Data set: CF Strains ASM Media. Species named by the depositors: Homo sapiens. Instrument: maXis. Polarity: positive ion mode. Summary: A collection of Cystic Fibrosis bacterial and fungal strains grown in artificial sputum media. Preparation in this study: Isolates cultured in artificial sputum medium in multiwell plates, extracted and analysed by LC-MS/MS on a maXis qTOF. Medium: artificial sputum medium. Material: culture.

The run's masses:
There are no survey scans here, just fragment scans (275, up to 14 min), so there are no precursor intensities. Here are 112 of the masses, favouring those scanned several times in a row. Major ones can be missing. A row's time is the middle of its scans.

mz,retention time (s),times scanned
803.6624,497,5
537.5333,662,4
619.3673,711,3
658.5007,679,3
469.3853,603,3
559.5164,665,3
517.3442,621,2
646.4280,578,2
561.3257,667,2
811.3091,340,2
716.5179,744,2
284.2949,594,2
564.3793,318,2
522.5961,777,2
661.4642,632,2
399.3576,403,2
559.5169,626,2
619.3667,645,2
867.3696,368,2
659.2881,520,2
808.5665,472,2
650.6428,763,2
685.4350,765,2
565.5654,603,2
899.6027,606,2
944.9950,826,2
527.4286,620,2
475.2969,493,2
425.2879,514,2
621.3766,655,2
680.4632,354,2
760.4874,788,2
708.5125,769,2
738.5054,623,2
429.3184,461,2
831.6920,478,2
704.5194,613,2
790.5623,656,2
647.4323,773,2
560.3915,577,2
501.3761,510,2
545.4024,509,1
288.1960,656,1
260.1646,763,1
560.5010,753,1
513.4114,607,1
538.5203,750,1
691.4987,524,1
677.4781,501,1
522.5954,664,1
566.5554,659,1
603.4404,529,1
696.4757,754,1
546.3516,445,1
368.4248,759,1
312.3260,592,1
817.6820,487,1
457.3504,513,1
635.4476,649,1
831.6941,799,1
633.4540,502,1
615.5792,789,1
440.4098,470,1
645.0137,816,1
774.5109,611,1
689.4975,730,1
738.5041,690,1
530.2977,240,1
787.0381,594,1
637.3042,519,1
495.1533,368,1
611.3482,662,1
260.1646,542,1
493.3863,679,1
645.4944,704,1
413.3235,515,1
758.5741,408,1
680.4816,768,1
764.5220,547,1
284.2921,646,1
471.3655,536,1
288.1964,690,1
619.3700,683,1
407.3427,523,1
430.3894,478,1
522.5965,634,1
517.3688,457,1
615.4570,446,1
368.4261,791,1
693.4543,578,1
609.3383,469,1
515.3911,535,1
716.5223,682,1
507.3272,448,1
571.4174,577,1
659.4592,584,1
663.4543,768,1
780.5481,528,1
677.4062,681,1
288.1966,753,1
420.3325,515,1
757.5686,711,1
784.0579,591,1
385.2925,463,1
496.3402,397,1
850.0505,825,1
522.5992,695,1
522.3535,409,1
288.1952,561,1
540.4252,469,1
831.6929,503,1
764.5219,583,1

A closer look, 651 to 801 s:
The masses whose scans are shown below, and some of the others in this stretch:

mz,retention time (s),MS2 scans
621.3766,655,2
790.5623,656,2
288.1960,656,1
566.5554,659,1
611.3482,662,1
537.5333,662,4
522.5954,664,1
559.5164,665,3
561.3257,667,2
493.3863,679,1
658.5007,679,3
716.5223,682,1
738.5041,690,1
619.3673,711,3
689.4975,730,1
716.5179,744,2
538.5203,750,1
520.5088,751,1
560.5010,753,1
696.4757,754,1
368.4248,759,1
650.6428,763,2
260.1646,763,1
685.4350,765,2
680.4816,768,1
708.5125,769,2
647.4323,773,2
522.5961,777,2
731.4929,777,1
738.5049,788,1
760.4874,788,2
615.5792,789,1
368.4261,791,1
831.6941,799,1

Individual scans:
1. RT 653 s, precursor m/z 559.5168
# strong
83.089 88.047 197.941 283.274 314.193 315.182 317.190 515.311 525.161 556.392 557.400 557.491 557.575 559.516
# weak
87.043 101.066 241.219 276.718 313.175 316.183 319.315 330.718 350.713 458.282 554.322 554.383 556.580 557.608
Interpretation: The ion is C34H68N2NaO2+. This ion alone may not settle the call.

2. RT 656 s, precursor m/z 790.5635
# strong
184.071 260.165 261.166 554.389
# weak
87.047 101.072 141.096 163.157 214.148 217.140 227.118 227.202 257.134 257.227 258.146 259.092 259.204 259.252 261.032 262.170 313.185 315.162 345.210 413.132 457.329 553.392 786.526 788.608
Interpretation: Ion formula probably C42H81NO10P+. This scan alone may not settle the call. Confidence 0.81.
Peak formulas, by exact mass:
m/z 457.329 C22H50O7P+
m/z 260.165 C16H22NO2+
m/z 259.092 C8H20O7P+
m/z 258.146 C9H25NO5P+
m/z 257.227 C19H29+
m/z 227.202 C14H27O2+

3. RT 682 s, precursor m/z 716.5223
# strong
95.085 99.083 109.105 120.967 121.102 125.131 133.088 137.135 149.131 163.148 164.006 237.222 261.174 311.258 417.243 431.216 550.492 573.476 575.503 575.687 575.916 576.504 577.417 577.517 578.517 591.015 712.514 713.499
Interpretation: phosphatidylethanolamine; PE 34:2; C39H74NO8P; [M+H]+. Only the total of carbons and double bonds is known.
Peak formulas, by exact mass:
m/z 578.517 C36H68NO4+
m/z 577.517 C37H69O4+
m/z 575.503 C37H67O4+
m/z 550.492 C31H69NO4P+
m/z 431.216 C21H36O7P+
m/z 417.243 C21H38O6P+
m/z 311.258 C19H35O3+
m/z 237.222 C16H29O+
m/z 163.148 C12H19+
m/z 149.131 C11H17+
m/z 125.131 C9H17+
m/z 121.102 C9H13+
m/z 120.967 C2H2O4P+
m/z 95.085 C7H11+

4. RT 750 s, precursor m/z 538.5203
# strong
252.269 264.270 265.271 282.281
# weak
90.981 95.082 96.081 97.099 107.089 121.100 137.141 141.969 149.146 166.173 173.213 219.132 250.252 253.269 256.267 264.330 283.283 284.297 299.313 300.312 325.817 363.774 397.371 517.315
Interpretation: [M+H]+ of Cer 18:1;O2/16:0, C34H67NO3 (rule-based lipid annotation). Double-bond positions are not determined.
Peak formulas, by exact mass:
m/z 284.297 C18H38NO+
m/z 282.281 C18H36NO+
m/z 264.270 C18H34N+
m/z 252.269 C17H34N+

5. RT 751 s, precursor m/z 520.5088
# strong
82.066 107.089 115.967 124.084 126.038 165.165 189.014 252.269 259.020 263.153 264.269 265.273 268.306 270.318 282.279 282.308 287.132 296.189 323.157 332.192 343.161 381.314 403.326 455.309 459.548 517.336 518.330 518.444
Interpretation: Level 3: Cer 18:1;O2/16:0 | C34H67NO3 | [M+H-H2O]+.
Peak formulas, by exact mass:
m/z 282.279 C18H36NO+
m/z 264.269 C18H34N+
m/z 252.269 C17H34N+
m/z 165.165 C12H21+
m/z 82.066 C5H8N+

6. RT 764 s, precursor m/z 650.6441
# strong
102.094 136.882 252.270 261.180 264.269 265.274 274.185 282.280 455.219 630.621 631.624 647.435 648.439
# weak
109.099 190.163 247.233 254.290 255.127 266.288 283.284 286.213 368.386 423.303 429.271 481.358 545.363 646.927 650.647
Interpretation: Cer 18:1;O2/24:0, C42H83NO3, [M+H]+; ceramide by its class-specific fragments.
Peak formulas, by exact mass:
m/z 650.647 C42H84NO3+ precursor
m/z 368.386 C24H50NO+
m/z 282.280 C18H36NO+
m/z 264.269 C18H34N+
m/z 252.270 C17H34N+

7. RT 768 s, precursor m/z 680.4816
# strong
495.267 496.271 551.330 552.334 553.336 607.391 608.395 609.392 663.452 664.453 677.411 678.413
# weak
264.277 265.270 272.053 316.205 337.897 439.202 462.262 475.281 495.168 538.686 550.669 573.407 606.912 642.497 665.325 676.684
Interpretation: Ion formula probably C42H67NO4P+. Confidence 0.86. Class: Organic phosphoric acids and derivatives.
Peak formulas, by exact mass:
m/z 664.453 C41H63NO4P+
m/z 663.452 C42H64O4P+
m/z 607.391 C38H56O4P+
m/z 573.407 C35H58O4P+
m/z 551.330 C34H48O4P+
m/z 495.267 C30H40O4P+
m/z 439.202 C26H32O4P+

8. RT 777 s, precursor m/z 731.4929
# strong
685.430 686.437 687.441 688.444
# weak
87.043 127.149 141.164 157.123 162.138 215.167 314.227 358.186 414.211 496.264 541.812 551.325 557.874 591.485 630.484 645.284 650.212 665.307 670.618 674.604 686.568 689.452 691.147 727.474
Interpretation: Losses from the precursor: C2H7N to 686.437. Small ions: 127.149 C9H19+.

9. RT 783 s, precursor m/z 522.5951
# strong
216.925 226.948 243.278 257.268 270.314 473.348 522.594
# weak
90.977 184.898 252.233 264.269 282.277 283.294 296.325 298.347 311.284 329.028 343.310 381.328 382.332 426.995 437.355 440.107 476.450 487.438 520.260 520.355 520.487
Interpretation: Ion formula probably C36H76N+.

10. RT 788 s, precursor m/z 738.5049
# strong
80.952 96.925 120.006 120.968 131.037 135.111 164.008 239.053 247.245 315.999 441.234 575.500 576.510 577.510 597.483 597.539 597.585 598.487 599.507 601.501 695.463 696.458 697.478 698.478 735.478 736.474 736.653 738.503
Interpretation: Probably PE 34:2, C39H74NO8P, as [M+Na]+. Confidence 0.75.
Peak formulas, by exact mass:
m/z 738.503 C39H74NNaO8P+ precursor
m/z 696.458 C36H68NNaO8P+
m/z 695.463 C37H69NaO8P+
m/z 598.487 C38H64NO4+
m/z 597.539 C37H74O3P+
m/z 597.483 C37H66NaO4+
m/z 164.008 C2H8NNaO4P+
m/z 120.968 C2H2O4P+
m/z 120.006 C4H3NNaO2+

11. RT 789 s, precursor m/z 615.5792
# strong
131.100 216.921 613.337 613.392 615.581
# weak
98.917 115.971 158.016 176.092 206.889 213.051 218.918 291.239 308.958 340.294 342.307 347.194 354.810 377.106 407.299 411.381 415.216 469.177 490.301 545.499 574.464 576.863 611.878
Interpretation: Ion formula probably C38H76N2NaO2+. This ion alone may not settle the call.

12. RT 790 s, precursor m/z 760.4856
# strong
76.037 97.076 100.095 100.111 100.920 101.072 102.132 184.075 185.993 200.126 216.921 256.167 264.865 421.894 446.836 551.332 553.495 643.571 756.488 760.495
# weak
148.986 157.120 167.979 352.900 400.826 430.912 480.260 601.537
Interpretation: Comes out with scan 10, and the two masses fit one molecule, C39H74NO8P, as [M+Na]+ there and [M+2Na-H]+ here. Without that clue: Small ions: 101.072 C4H9N2O+, 100.111 C6H14N+, 97.076 C5H9N2+.

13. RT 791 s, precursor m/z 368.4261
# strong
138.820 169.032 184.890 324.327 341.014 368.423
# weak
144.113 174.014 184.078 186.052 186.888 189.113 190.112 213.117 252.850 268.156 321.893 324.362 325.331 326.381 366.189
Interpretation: Ion formula probably C25H54N+. This scan alone may not settle the call.

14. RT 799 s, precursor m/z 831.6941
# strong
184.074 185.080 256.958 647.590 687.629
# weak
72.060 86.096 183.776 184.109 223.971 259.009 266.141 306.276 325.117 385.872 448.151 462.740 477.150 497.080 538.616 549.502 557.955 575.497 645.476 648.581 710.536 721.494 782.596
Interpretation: C47H96N2O7P+; most likely C47H92NO7P as [M+NH4]+. No structure assigned. Confidence 0.75.
Peak formulas, by exact mass:
m/z 266.141 C14H20NO4+
m/z 184.109 C6H19NO3P+
m/z 86.096 C5H12N+

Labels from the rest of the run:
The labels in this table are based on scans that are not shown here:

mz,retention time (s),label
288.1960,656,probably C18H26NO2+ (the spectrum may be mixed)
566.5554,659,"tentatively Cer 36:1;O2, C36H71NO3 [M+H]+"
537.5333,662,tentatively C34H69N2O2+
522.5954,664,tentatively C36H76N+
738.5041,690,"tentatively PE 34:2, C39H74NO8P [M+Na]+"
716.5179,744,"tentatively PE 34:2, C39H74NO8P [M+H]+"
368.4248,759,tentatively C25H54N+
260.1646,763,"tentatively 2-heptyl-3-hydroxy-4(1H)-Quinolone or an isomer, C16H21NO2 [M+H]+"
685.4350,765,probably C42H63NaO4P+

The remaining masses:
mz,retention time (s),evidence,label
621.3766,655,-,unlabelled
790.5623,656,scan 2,tentatively C42H81NO10P+
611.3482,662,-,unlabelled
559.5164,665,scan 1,probably C34H68N2NaO2+
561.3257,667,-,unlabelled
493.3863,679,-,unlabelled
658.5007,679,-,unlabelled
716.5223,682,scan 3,"PE 34:2, C39H74NO8P [M+H]+"
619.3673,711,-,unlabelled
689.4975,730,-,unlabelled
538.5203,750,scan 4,"Cer 18:1;O2/16:0, C34H67NO3 [M+H]+"
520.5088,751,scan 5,"Cer 18:1;O2/16:0, C34H67NO3 [M+H-H2O]+"
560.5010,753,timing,probably [M+Na]+ of the molecule that gives 538.5203 (Cer 18:1;O2/16:0)
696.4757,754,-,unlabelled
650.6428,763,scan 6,"Cer 18:1;O2/24:0, C42H83NO3 [M+H]+"
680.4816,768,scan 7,tentatively C42H67NO4P+
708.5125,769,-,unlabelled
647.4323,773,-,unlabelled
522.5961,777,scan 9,tentatively C36H76N+
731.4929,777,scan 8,unlabelled
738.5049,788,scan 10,"likely PE 34:2, C39H74NO8P [M+Na]+"
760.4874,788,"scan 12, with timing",probably [M+2Na-H]+ of the molecule that gives 738.5049 (likely PE 34:2)
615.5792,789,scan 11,tentatively C38H76N2NaO2+
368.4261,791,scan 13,tentatively C25H54N+
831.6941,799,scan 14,probably C47H92NO7P [M+NH4]+

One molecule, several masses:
- At 750 s, 2 masses probably come from one molecule, Cer 18:1;O2/16:0 (C34H67NO3): 538.5203 [M+H]+ and 560.5010 [M+Na]+.
- At 788 s, 2 masses probably come from one molecule, likely PE 34:2 (C39H74NO8P): 738.5049 [M+Na]+ and 760.4874 [M+2Na-H]+.